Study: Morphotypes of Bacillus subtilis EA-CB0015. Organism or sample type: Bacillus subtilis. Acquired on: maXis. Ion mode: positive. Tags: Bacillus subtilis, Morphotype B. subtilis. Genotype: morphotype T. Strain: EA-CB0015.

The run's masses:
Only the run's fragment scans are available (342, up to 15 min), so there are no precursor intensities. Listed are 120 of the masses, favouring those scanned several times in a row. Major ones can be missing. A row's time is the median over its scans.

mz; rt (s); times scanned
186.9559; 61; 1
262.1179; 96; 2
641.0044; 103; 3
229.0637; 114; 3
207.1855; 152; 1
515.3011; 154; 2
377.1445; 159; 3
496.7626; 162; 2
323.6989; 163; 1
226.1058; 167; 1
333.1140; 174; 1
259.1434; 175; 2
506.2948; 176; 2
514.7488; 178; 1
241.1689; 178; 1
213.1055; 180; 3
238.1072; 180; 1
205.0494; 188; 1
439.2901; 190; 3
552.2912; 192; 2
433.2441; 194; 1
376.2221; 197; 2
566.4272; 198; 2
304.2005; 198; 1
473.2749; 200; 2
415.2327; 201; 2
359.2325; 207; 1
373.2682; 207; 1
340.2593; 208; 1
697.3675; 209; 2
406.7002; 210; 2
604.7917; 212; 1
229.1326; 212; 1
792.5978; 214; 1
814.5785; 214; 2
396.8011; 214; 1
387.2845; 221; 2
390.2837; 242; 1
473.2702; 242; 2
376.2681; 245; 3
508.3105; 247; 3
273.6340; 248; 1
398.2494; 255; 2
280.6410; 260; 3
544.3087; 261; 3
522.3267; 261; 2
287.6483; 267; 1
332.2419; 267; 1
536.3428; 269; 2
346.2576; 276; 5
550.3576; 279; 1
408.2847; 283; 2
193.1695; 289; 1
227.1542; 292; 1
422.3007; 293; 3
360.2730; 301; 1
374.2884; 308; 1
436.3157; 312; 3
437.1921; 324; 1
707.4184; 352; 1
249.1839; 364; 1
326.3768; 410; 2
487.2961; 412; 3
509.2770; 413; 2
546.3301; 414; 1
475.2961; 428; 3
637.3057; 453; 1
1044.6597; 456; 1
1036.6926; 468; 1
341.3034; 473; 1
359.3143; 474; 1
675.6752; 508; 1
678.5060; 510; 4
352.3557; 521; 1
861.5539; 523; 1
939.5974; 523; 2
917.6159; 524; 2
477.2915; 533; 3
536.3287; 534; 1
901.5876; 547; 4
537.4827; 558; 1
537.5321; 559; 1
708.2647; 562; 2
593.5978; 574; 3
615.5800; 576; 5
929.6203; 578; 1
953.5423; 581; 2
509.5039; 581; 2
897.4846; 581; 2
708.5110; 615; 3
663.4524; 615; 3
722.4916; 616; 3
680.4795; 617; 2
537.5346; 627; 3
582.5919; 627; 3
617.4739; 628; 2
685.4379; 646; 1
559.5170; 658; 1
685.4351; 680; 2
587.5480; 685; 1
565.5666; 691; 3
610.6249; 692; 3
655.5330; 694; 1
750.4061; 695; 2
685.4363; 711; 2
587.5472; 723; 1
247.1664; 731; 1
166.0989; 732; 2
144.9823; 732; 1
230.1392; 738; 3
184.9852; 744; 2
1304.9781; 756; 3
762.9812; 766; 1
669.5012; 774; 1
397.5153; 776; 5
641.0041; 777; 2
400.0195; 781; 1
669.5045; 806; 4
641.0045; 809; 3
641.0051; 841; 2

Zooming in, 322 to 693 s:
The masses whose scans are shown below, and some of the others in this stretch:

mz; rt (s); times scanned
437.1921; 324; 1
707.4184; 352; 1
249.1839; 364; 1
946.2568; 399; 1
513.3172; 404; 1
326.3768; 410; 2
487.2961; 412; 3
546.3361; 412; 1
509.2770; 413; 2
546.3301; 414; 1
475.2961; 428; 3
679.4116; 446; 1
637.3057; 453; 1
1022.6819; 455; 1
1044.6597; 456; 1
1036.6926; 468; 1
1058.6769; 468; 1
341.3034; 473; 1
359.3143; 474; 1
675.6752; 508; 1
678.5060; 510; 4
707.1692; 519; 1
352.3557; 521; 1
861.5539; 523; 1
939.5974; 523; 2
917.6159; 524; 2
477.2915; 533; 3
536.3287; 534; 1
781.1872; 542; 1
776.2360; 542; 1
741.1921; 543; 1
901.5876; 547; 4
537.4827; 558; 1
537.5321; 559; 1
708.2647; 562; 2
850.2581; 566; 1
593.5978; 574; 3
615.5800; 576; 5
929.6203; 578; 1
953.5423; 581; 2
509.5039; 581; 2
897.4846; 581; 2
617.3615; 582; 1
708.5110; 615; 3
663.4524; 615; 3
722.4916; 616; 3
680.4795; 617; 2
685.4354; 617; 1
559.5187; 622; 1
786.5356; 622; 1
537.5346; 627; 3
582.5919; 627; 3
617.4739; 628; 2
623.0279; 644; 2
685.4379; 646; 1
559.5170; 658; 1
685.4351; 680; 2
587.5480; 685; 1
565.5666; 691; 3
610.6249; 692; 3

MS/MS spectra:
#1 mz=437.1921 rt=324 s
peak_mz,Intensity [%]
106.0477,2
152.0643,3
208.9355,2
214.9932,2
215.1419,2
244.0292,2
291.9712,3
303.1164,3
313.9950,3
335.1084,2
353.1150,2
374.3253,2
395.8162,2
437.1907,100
Ion formula probably C24H30NaO6+. Another ion of the same compound would help confirm this.

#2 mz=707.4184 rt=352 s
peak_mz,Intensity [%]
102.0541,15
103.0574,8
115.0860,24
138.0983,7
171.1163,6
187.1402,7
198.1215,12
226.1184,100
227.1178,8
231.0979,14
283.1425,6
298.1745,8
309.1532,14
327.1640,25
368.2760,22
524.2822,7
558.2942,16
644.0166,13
By mass alone: 115.0860 C5H11N2O+, 102.0541 C4H8NO2+.

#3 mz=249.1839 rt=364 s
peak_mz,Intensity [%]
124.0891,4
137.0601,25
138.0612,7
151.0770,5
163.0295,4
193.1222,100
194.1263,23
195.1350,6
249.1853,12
Likely 3',5'-Bis(tert-butyl)-4'-hydroxyacetophenone, CC(=O)c1cc(C(C)(C)C)c(O)c(C(C)(C)C)c1 (C16H24O2, [M+H]+).
Possible structures for C16H24O2 [M+H]+ (probability): 0.86 3',5'-Bis(tert-butyl)-4'-hydroxyacetophenone, CC(=O)c1cc(C(C)(C)C)c(O)c(C(C)(C)C)c1; 0.04 1-(3,5-dibutyl-4-hydroxyphenyl)ethanone, CCCCc1cc(C(C)=O)cc(CCCC)c1O; 0.10 something else
Peak assignments: 249.1853: precursor; 193.1222: C12H17O2+ (loss of C4H8); 151.0770: C9H11O2+ (loss of C7H14); 137.0601: C8H9O2+

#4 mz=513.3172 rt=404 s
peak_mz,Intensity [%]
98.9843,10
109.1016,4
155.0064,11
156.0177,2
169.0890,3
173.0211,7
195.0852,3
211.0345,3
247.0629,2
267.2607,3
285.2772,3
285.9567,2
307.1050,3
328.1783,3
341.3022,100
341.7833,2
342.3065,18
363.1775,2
The ion is C24H50O9P+. A better scan would help confirm this.

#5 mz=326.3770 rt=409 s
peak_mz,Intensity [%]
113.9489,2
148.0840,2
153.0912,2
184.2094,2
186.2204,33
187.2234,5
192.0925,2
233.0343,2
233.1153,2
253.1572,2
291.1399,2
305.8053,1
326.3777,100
[M]+ of C22H48N; probably Didecyl-dimethylammonium, CCCCCCCCCC[N+](C)(C)CCCCCCCCCC or a near isomer.
Possible structures for C22H48N [M]+ (probability): 0.39 Didecyl-dimethylammonium, CCCCCCCCCC[N+](C)(C)CCCCCCCCCC; 0.61 something else
Peak assignments: 326.3777: precursor; 186.2204: C12H28N+

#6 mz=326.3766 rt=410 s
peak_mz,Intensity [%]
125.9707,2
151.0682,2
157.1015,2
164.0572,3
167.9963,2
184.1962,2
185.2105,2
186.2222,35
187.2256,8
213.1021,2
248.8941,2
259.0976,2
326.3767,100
Tentatively Didecyl-dimethylammonium, CCCCCCCCCC[N+](C)(C)CCCCCCCCCC or a related isomer (C22H48N, [M]+). A better scan would help confirm this.
Peak assignments: 326.3767: precursor; 186.2222: C12H28N+

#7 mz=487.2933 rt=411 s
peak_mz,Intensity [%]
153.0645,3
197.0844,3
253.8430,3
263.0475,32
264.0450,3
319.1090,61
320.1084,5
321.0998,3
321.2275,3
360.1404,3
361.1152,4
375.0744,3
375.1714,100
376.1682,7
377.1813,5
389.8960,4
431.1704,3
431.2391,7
[M+H]+ of C29H43O4P; best candidate, uncertain: CC(C)(C)c1cc2c(c(C(C)(C)C)c1)OP(=O)(O)Oc1c(cc(C(C)(C)C)cc1C(C)(C)C)C2. A better scan would help confirm this.
Possible structures for C29H43O4P [M+H]+ (probability): 0.53 CC(C)(C)c1cc2c(c(C(C)(C)C)c1)OP(=O)(O)Oc1c(cc(C(C)(C)C)cc1C(C)(C)C)C2; 0.47 something else
Peak assignments: 431.2391: C25H36O4P+ (loss of C4H8); 375.1714: C21H28O4P+; 319.1090: C17H20O4P+

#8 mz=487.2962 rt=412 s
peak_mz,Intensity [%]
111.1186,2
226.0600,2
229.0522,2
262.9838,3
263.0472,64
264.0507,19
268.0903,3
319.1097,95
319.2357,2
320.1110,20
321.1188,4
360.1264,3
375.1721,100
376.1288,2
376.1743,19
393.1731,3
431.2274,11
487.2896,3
[M+H]+ of C29H43O4P; best candidate, uncertain: CC(C)(C)c1cc2c(c(C(C)(C)C)c1)OP(=O)(O)Oc1c(cc(C(C)(C)C)cc1C(C)(C)C)C2.
Possible structures for C29H43O4P [M+H]+ (probability): 0.57 CC(C)(C)c1cc2c(c(C(C)(C)C)c1)OP(=O)(O)Oc1c(cc(C(C)(C)C)cc1C(C)(C)C)C2; 0.43 something else
Peak assignments: 375.1721: C21H28O4P+; 319.1097: C17H20O4P+; 263.0472: C13H12O4P+

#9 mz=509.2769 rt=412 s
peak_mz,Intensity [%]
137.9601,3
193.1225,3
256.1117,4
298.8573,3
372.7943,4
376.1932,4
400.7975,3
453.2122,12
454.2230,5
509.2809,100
Elutes with scan 7, and the two masses fit one molecule, C29H43O4P, as [M+H]+ there and [M+Na]+ here. The ion is then C29H43NaO4P+.

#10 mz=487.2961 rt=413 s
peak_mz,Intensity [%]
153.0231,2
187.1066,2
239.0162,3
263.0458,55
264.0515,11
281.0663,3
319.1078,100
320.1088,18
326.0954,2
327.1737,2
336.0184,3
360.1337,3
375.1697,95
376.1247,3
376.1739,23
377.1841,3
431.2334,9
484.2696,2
[M+H]+ of C29H43O4P; best candidate, uncertain: CC(C)(C)c1cc2c(c(C(C)(C)C)c1)OP(=O)(O)Oc1c(cc(C(C)(C)C)cc1C(C)(C)C)C2. Class: Organic phosphoric acids and derivatives.
Possible structures for C29H43O4P [M+H]+ (probability): 0.52 CC(C)(C)c1cc2c(c(C(C)(C)C)c1)OP(=O)(O)Oc1c(cc(C(C)(C)C)cc1C(C)(C)C)C2; 0.04 CC(C)(C)c1ccc2c(C(C)(C)C)c1Cc1c(C(C)(C)C)ccc(c1C(C)(C)C)OP(=O)(O)O2; 0.04 COP1(=O)Oc2c(cc(C(C)(C)C)cc2C(C)(C)C)-c2cc(C(C)(C)C)cc(C(C)(C)C)c2O1; 0.04 CC(C)(C)c1cc2c(c(C(C)(C)C)c1)Cc1c(cc(C(C)(C)C)cc1C(C)(C)C)OP(=O)(O)O2; 0.36 something else
Peak assignments: 431.2334: C25H36O4P+ (loss of C4H8); 375.1697: C21H28O4P+; 319.1078: C17H20O4P+; 263.0458: C13H12O4P+

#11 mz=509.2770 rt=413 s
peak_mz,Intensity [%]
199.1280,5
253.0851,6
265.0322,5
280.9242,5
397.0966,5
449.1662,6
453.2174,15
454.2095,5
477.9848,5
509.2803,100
Elutes with scan 7, and the two masses fit one molecule, C29H43O4P, as [M+H]+ there and [M+Na]+ here. That would make the ion C29H43NaO4P+.

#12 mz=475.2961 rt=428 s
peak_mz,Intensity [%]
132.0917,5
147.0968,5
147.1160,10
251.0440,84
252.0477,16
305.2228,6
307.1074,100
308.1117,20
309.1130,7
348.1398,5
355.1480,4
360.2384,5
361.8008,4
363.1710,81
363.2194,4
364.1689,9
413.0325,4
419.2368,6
Ion C28H44O4P+, likely [M+H]+ of C28H43O4P; structure open. Class: Organic phosphoric acids and derivatives.
Peak assignments: 419.2368: C24H36O4P+ (loss of C4H8); 363.1710: C20H28O4P+; 307.1074: C16H20O4P+; 305.2228: C16H34O3P+; 147.1160: C11H15+

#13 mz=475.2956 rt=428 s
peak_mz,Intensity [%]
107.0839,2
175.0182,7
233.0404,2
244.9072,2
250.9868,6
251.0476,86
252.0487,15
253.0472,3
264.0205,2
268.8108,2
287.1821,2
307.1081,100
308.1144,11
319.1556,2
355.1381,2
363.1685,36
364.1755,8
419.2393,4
Ion C28H44O4P+, likely [M+H]+ of C28H43O4P; structure open.
Peak assignments: 419.2393: C24H36O4P+ (loss of C4H8); 307.1081: C16H20O4P+

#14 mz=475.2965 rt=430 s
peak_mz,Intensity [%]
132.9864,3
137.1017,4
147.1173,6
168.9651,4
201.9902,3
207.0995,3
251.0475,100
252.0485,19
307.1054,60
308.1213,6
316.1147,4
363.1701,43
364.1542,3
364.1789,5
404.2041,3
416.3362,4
Ion C28H44O4P+, likely [M+H]+ of C28H43O4P; structure open.
Peak assignments: 363.1701: C20H28O4P+; 251.0475: C12H12O4P+; 147.1173: C11H15+

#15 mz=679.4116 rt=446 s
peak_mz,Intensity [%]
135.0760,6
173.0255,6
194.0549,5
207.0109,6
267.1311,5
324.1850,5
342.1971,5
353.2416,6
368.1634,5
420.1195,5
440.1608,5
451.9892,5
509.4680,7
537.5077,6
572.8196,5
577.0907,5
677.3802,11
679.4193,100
Ion formula probably C39H60NaO8+. Another ion of the same compound would help confirm this.

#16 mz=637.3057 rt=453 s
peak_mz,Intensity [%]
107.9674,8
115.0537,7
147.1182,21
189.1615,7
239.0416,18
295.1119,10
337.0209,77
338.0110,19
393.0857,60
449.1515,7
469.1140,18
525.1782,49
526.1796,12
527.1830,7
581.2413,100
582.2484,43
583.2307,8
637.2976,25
Ion formula probably C33H51O8P2+.
Possible structures for C33H50O8P2 [M+H]+ (probability): 0.47 CC(C)(C)c1ccc(OP2(=O)OCC3(CO2)COP(=O)(Oc2ccc(C(C)(C)C)cc2C(C)(C)C)OC3)c(C(C)(C)C)c1; 0.53 something else
Peak assignments: 581.2413: C29H43O8P2+ (loss of C4H8); 525.1782: C25H35O8P2+; 449.1515: C19H31O8P2+; 393.0857: C15H23O8P2+; 147.1182: C11H15+; 115.0537: C9H7+

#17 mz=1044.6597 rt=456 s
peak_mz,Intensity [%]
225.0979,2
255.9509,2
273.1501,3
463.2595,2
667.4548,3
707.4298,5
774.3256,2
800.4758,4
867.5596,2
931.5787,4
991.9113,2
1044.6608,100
[M+Na]+ of C52H91N7O13; probably Surfactin B, CC(C)CCCCCCCCC1CC(=O)NC(CCC(=O)O)C(=O)NC(CC(C)C)C(=O)NC(CC(C)C)C(=O)NC(C(C)C)C(=O)NC(CC(=O)O)C(=O)NC(CC(C)C)C(=O)NC(CC(C)C)C(=O)O1 or a near isomer. Class: Peptidomimetics.
Possible structures for C52H91N7O13 [M+Na]+ (probability): 0.28 Surfactin B, CC(C)CCCCCCCCC1CC(=O)NC(CCC(=O)O)C(=O)NC(CC(C)C)C(=O)NC(CC(C)C)C(=O)NC(C(C)C)C(=O)NC(CC(=O)O)C(=O)NC(CC(C)C)C(=O)NC(CC(C)C)C(=O)O1; 0.04 Surfactin, CCCCCCCCCCCC1CC(=O)NC(CCC(=O)O)C(=O)NC(CC(C)C)C(=O)NC(CC(C)C)C(=O)NC(C(C)C)C(=O)NC(CC(=O)O)C(=O)NC(CC(C)C)C(=O)NC(CC(C)C)C(=O)O1; 0.68 something else

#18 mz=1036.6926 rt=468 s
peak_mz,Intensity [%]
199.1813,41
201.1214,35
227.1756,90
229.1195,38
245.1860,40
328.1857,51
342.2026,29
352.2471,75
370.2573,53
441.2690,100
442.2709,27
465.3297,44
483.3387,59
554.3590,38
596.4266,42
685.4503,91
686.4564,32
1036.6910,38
Ion C53H94N7O13+, likely [M+H]+ of C53H93N7O13; structure open.
Possible structures for C53H93N7O13 [M+H]+ (probability): 0.11 Surfactin C, CC(C)CCCCCCCCCC1CC(O)=NC(CCC(=O)O)C(O)=NC(CC(C)C)C(O)=NC(CC(C)C)C(O)=NC(C(C)C)C(O)=NC(CC(=O)O)C(O)=NC(CC(C)C)C(O)=NC(CC(C)C)C(=O)O1; 0.11 CCCCCCCCCCCCC1CC(=O)NC(CCC(=O)O)C(=O)NC(CC(C)C)C(=O)NC(CC(C)C)C(=O)NC(C(C)C)C(=O)NC(CC(=O)O)C(=O)NC(CC(C)C)C(=O)NC(CC(C)C)C(=O)O1; 0.06 CCC(C)CCCCCCCCC1CC(O)=NC(CCC(=O)O)C(O)=NC(CC(C)C)C(O)=NC(CC(C)C)C(O)=NC(C(C)C)C(O)=NC(CC(=O)O)C(O)=NC(CC(C)C)C(O)=NC(CC(C)C)C(=O)O1; 0.04 CC(C)CCCCCCCCCCC1OC(=O)C(CC(C)C)NC(=O)C(CC(C)C)NC(=O)C(CC(=O)O)NC(=O)C(C(C)C)NC(=O)C(CC(C)C)NC(=O)C(CC(C)C)NC(=O)C(CCC(=O)O)NC1=O; 0.68 something else
Peak assignments: 1036.6910: precursor; 245.1860: C12H25N2O3+; 227.1756: C12H23N2O2+; 199.1813: C11H23N2O+

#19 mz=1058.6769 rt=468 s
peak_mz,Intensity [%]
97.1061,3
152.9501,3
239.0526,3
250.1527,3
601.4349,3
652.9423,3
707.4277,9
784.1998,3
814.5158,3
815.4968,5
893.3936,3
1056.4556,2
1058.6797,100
Appears at about the same time as scan 18, and together they fit one molecule, C53H93N7O13, as [M+H]+ there and [M+Na]+ here. That would make the ion C53H93N7NaO13+.
Possible structures for C53H93N7O13 [M+Na]+ (probability): 0.04 Surfactin C, CC(C)CCCCCCCCCC1CC(O)=NC(CCC(=O)O)C(O)=NC(CC(C)C)C(O)=NC(CC(C)C)C(O)=NC(C(C)C)C(O)=NC(CC(=O)O)C(O)=NC(CC(C)C)C(O)=NC(CC(C)C)C(=O)O1; 0.03 CCCCCCCCCCCCC1CC(=O)NC(CCC(=O)O)C(=O)NC(CC(C)C)C(=O)NC(CC(C)C)C(=O)NC(C(C)C)C(=O)NC(CC(=O)O)C(=O)NC(CC(C)C)C(=O)NC(CC(C)C)C(=O)O1; 0.03 CCC(C)CCCCCCCCC1CC(O)=NC(CCC(=O)O)C(O)=NC(CC(C)C)C(O)=NC(CC(C)C)C(O)=NC(C(C)C)C(O)=NC(CC(=O)O)C(O)=NC(CC(C)C)C(O)=NC(CC(C)C)C(=O)O1; 0.03 CCC(C)CCCCCCCCC1CC(=O)NC(CCC(=O)O)C(=O)NC(CC(C)C)C(=O)NC(CC(C)C)C(=O)NC(C(C)C)C(=O)NC(CC(=O)O)C(=O)NC(CC(C)C)C(=O)NC(C(C)CC)C(=O)O1; 0.87 something else

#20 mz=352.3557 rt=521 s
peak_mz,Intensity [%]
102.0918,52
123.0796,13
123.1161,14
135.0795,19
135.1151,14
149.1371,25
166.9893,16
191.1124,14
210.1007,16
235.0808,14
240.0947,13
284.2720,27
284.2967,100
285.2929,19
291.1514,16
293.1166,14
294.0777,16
The ion is C23H46NO+. A better scan would help confirm this. Much of the strong signal is not assigned to this ion.

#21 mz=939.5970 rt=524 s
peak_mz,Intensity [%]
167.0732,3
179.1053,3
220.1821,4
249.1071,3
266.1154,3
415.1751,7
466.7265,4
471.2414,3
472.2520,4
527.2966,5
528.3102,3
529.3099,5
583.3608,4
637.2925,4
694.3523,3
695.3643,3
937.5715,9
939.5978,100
Ion formula probably C56H84NaO10+. Another ion of the same compound would help confirm this.
Peak assignments: 939.5978: precursor; 529.3099: C36H42NaO2+; 527.2966: C29H44NaO7+; 471.2414: C27H35O7+; 179.1053: C9H16NaO2+

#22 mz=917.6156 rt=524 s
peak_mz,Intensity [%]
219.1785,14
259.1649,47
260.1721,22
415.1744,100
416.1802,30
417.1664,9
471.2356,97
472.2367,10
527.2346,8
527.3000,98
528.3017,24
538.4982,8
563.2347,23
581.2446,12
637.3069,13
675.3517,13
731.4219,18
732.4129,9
Likely CC(C)(C)c1cc(CCC(=O)OCC(CO)(COC(=O)CCc2cc(C(C)(C)C)c(O)c(C(C)(C)C)c2)COC(=O)CCc2cc(C(C)(C)C)c(O)c(C(C)(C)C)c2)cc(C(C)(C)C)c1O (C56H84O10, [M+H]+).
Possible structures for C56H84O10 [M+H]+ (probability): 0.70 CC(C)(C)c1cc(CCC(=O)OCC(CO)(COC(=O)CCc2cc(C(C)(C)C)c(O)c(C(C)(C)C)c2)COC(=O)CCc2cc(C(C)(C)C)c(O)c(C(C)(C)C)c2)cc(C(C)(C)C)c1O; 0.30 something else
Peak assignments: 731.4219: C44H59O9+; 675.3517: C40H51O9+; 637.3069: C36H45O10+; 581.2446: C32H37O10+; 527.3000: C31H43O7+; 417.1664: C33H21+; 415.1744: C23H27O7+

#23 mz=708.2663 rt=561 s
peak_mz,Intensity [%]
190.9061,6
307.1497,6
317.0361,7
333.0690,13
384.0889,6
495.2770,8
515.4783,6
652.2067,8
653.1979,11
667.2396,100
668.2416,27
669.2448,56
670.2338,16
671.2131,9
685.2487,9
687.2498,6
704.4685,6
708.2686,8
Candidate ion formulas, none certain: C30H46NO18+ 0.11; C37H42NO13+ 0.10.

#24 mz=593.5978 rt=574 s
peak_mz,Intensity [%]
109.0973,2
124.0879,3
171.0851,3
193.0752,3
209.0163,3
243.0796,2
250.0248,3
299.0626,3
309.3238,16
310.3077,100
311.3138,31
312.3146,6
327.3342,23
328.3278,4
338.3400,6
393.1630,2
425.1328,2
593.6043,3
Ion formula probably C38H77N2O2+. A better scan would help confirm this.

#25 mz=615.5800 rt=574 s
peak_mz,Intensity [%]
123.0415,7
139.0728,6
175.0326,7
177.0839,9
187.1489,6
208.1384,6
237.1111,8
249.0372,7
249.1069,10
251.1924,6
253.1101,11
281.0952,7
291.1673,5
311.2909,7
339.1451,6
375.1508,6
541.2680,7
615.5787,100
The ion is C38H76N2NaO2+. Another ion of the same compound would help confirm this.

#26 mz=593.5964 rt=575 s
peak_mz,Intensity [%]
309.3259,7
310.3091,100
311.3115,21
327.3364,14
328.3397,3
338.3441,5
[M+H]+ of C38H76N2O2; probably CCCCCCCCCCCCCCCCCC(=O)NCCNC(=O)CCCCCCCCCCCCCCCCC or a near isomer.
Peak assignments: 338.3441: C22H44NO+; 327.3364: C20H43N2O+; 310.3091: C20H40NO+; 309.3259: C20H41N2+

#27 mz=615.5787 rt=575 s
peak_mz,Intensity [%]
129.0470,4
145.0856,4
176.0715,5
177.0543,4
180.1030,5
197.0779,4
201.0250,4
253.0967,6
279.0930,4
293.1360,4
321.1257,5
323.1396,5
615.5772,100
Appears at about the same time as scan 26, and the two masses fit one molecule, C38H76N2O2, as [M+H]+ there and [M+Na]+ here. So this ion is probably C38H76N2NaO2+.

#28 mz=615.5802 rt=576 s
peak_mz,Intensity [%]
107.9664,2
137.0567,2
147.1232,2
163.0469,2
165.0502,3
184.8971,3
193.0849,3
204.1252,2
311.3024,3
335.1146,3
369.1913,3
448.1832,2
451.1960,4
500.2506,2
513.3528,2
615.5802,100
Appears at about the same time as scan 26, and the two masses fit one molecule, C38H76N2O2, as [M+H]+ there and [M+Na]+ here. So this ion is probably C38H76N2NaO2+.

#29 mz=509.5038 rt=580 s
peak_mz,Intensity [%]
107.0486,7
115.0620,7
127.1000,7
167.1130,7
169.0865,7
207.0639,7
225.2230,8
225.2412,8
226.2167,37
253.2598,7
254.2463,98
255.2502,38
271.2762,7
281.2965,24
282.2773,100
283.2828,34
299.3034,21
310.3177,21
The ion is C32H65N2O2+. A better scan would help confirm this.

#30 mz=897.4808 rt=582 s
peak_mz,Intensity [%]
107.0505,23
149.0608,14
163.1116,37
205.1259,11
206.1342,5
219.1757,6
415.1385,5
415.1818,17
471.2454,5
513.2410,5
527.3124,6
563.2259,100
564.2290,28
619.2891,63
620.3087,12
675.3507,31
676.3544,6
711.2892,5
Ion formula probably C53H69O12+.
Possible structures for C53H68O12 [M+H]+ (probability): 0.14 CC(C)(C)c1cc(CCC(=O)OCC(COC(=O)CCc2ccc(O)cc2)(COC(=O)CCc2ccc(O)cc2)COC(=O)CCc2cc(C(C)(C)C)c(O)c(C(C)(C)C)c2)ccc1O (in silico); 0.86 something else
Peak assignments: 675.3507: C40H51O9+; 619.2891: C36H43O9+; 563.2259: C32H35O9+; 513.2410: C36H33O3+; 471.2454: C20H39O12+; 415.1818: C16H31O12+; 415.1385: C22H23O8+; 219.1757: C15H23O+; 163.1116: C11H15O+; 149.0608: C9H9O2+; 107.0505: C7H7O+

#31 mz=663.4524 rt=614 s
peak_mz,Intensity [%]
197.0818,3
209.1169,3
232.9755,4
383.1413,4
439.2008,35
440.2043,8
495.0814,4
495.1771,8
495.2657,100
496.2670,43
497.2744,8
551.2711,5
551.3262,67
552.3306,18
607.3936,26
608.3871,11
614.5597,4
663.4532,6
Likely Tris(2,4-di-tert-butylphenyl)phosphate, CC(C)(C)c1ccc(OP(=O)(Oc2ccc(C(C)(C)C)cc2C(C)(C)C)Oc2ccc(C(C)(C)C)cc2C(C)(C)C)c(C(C)(C)C)c1 (C42H63O4P, [M+H]+).
Possible structures for C42H63O4P [M+H]+ (probability): 0.82 Tris(2,4-di-tert-butylphenyl)phosphate, CC(C)(C)c1ccc(OP(=O)(Oc2ccc(C(C)(C)C)cc2C(C)(C)C)Oc2ccc(C(C)(C)C)cc2C(C)(C)C)c(C(C)(C)C)c1; 0.18 something else
Peak assignments: 663.4532: precursor; 607.3936: C38H56O4P+ (loss of C4H8); 551.3262: C34H48O4P+; 495.2657: C30H40O4P+; 439.2008: C26H32O4P+; 383.1413: C22H24O4P+

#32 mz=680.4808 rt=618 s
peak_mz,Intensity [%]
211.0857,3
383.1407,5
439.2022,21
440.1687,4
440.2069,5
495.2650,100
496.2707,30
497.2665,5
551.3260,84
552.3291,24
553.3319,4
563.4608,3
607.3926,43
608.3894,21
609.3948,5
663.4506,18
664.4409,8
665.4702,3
Appears at about the same time as scan 31, and together they fit one molecule, C42H63O4P, as [M+H]+ there and [M+NH4]+ here. So this ion is probably C42H67NO4P+.
Peak assignments: 663.4506: C42H64O4P+ (loss of NH3); 608.3894: C37H55NO4P+ (loss of C5H12); 607.3926: C38H56O4P+ (loss of C4H11N); 551.3260: C34H48O4P+; 495.2650: C30H40O4P+; 439.2022: C26H32O4P+; 383.1407: C22H24O4P+

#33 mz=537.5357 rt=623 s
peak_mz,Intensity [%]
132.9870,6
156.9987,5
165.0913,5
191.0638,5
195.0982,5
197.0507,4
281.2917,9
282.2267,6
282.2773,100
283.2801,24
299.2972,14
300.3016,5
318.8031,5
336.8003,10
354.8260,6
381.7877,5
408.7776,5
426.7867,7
The ion is C34H69N2O2+. A better scan would help confirm this.

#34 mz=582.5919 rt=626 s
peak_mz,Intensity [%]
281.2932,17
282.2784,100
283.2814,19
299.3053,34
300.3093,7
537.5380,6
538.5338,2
[M+NH4]+ of C36H72N2O2; probably N-[2-(hexadecanoylamino)ethyl]octadecanamide, CCCCCCCCCCCCCCCCCC(=O)NCCNC(=O)CCCCCCCCCCCCCCC or a near isomer.
Peak assignments: 537.5380: C34H69N2O2+ (loss of C2H7N); 299.3053: C18H39N2O+; 282.2784: C18H36NO+

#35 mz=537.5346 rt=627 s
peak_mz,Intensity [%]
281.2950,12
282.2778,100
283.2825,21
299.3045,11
Tentatively N-[2-(hexadecanoylamino)ethyl]hexadecanamide, CCCCCCCCCCCCCCCC(=O)NCCNC(=O)CCCCCCCCCCCCCCC or a related isomer (C34H68N2O2, [M+H]+).
Peak assignments: 299.3045: C18H39N2O+; 282.2778: C18H36NO+; 281.2950: C18H37N2+

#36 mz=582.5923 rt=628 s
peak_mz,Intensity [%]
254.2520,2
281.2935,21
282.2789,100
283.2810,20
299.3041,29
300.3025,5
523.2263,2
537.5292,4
[M+NH4]+ of C36H72N2O2; probably N-[2-(hexadecanoylamino)ethyl]octadecanamide, CCCCCCCCCCCCCCCCCC(=O)NCCNC(=O)CCCCCCCCCCCCCCC or a near isomer.
Peak assignments: 300.3025: C17H38N3O+; 299.3041: C18H39N2O+; 282.2789: C18H36NO+; 281.2935: C18H37N2+

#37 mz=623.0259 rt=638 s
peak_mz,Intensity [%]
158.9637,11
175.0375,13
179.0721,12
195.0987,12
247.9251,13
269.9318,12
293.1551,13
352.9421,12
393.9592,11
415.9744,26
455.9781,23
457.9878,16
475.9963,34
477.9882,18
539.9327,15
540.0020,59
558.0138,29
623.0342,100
Reads as inorganic or metal-containing ion. A better scan would help confirm this.

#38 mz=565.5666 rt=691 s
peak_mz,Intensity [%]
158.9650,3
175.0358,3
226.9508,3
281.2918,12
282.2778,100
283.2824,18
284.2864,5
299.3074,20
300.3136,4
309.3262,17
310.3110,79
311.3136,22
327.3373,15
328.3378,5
[M+H]+ of C36H72N2O2; probably N-[2-(hexadecanoylamino)ethyl]octadecanamide, CCCCCCCCCCCCCCCCCC(=O)NCCNC(=O)CCCCCCCCCCCCCCC or a near isomer. Class: Fatty Acyls.
Peak assignments: 327.3373: C20H43N2O+; 310.3110: C20H40NO+; 309.3262: C20H41N2+; 299.3074: C18H39N2O+; 282.2778: C18H36NO+

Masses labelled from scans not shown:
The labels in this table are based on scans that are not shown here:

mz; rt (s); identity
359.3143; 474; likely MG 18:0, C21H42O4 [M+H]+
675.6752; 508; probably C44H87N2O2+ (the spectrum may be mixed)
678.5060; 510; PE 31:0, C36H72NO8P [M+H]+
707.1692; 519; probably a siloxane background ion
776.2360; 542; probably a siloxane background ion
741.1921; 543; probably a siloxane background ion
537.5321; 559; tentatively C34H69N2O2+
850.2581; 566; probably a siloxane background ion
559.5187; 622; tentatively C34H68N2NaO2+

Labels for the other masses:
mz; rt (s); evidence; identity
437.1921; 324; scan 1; tentatively C24H30NaO6+
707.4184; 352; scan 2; unknown
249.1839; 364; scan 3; likely 3',5'-Bis(tert-butyl)-4'-hydroxyacetophenone, C16H24O2 [M+H]+, usually a lab contaminant
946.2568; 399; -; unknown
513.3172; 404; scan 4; probably C24H50O9P+
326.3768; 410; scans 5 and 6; likely Didecyl-dimethylammonium or an isomer, C22H48N [M]+, usually a lab contaminant
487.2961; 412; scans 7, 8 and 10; tentatively CC(C)(C)c1cc2c(c(C(C)(C)C)c1)OP(=O)(O)Oc1c(cc(C(C)(C)C)cc1C(C)(C)C)C2, C29H43O4P [M+H]+, usually a lab contaminant
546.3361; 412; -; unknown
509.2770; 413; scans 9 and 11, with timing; probably [M+Na]+ of the molecule that gives 487.2961 (C29H43O4P), usually a lab contaminant
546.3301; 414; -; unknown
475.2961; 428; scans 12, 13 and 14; probably C28H43O4P [M+H]+
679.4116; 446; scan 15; tentatively C39H60NaO8+
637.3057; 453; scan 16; tentatively C33H51O8P2+
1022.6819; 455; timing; probably [M+H]+ of the molecule that gives 1044.6597 (likely Surfactin B or an isomer)
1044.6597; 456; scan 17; likely Surfactin B or an isomer, C52H91N7O13 [M+Na]+
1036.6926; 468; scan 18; probably C53H93N7O13 [M+H]+
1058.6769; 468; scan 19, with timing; probably [M+Na]+ of the molecule that gives 1036.6926 (C53H93N7O13)
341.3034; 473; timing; probably [M+H-H2O]+ of the molecule that gives 359.3143 (likely MG 18:0)
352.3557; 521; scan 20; probably C23H46NO+ (the spectrum may be mixed)
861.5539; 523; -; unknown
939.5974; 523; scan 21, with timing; probably [M+Na]+ of the molecule that gives 917.6159 (C56H84O10), usually a lab contaminant
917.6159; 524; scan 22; likely CC(C)(C)c1cc(CCC(=O)OCC(CO)(COC(=O)CCc2cc(C(C)(C)C)c(O)c(C(C)(C)C)c2)COC(=O)CCc2cc(C(C)(C)C)c(O)c(C(C)(C)C)c2)cc(C(C)(C)C)c1O, C56H84O10 [M+H]+, usually a lab contaminant
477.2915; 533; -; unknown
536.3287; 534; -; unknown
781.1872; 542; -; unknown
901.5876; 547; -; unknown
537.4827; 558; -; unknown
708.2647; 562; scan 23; unknown
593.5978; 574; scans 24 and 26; likely CCCCCCCCCCCCCCCCCC(=O)NCCNC(=O)CCCCCCCCCCCCCCCCC or an isomer, C38H76N2O2 [M+H]+, usually a lab contaminant
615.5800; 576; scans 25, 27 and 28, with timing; probably [M+Na]+ of the molecule that gives 593.5978 (C38H76N2O2), usually a lab contaminant
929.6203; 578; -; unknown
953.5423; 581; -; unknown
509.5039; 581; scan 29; probably C32H65N2O2+
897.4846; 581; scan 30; tentatively C53H69O12+
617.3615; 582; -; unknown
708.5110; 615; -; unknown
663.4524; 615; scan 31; likely Tris(2,4-di-tert-butylphenyl)phosphate, C42H63O4P [M+H]+, usually a lab contaminant
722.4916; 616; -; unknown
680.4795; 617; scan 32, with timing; probably [M+NH4]+ of the molecule that gives 663.4524 (likely Tris(2,4-di-tert-butylphenyl)phosphate), usually a lab contaminant
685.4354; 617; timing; probably [M+Na]+ of the molecule that gives 663.4524 (likely Tris(2,4-di-tert-butylphenyl)phosphate), usually a lab contaminant
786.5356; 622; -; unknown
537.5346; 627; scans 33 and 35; tentatively N-[2-(hexadecanoylamino)ethyl]hexadecanamide or an isomer, C34H68N2O2 [M+H]+, usually a lab contaminant
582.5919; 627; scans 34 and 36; likely N-[2-(hexadecanoylamino)ethyl]octadecanamide or an isomer, C36H72N2O2 [M+NH4]+, usually a lab contaminant
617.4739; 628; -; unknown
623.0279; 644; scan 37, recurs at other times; probably an inorganic or metal-containing ion (perhaps background, or a peak's tail)
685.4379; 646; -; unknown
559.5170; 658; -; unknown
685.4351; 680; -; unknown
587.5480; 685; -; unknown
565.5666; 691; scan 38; likely N-[2-(hexadecanoylamino)ethyl]octadecanamide or an isomer, C36H72N2O2 [M+H]+, usually a lab contaminant
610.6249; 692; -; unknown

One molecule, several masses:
- At 412 s, 2 masses probably come from one molecule, tentatively CC(C)(C)c1cc2c(c(C(C)(C)C)c1)OP(=O)(O)Oc1c(cc(C(C)(C)C)cc1C(C)(C)C)C2 (C29H43O4P), usually a lab contaminant: 487.2961 [M+H]+ and 509.2770 [M+Na]+.
- At 456 s, 2 masses probably come from one molecule, likely Surfactin B or an isomer (C52H91N7O13): 1044.6597 [M+Na]+ and 1022.6819 [M+H]+.
- At 468 s, 2 masses probably come from one molecule, C53H93N7O13: 1036.6926 [M+H]+ and 1058.6769 [M+Na]+.
- At 474 s, 2 masses probably come from one molecule, likely MG 18:0 (C21H42O4): 359.3143 [M+H]+ and 341.3034 [M+H-H2O]+.
- At 524 s, 2 masses probably come from one molecule, likely CC(C)(C)c1cc(CCC(=O)OCC(CO)(COC(=O)CCc2cc(C(C)(C)C)c(O)c(C(C)(C)C)c2)COC(=O)CCc2cc(C(C)(C)C)c(O)c(C(C)(C)C)c2)cc(C(C)(C)C)c1O (C56H84O10), usually a lab contaminant: 917.6159 [M+H]+ and 939.5974 [M+Na]+.
- At 574 s, 2 masses probably come from one molecule, likely CCCCCCCCCCCCCCCCCC(=O)NCCNC(=O)CCCCCCCCCCCCCCCCC or an isomer (C38H76N2O2), usually a lab contaminant: 593.5978 [M+H]+ and 615.5800 [M+Na]+.
- At 615 s, 3 masses probably come from one molecule, likely Tris(2,4-di-tert-butylphenyl)phosphate (C42H63O4P), usually a lab contaminant: 663.4524 [M+H]+, 685.4354 [M+Na]+ and 680.4795 [M+NH4]+.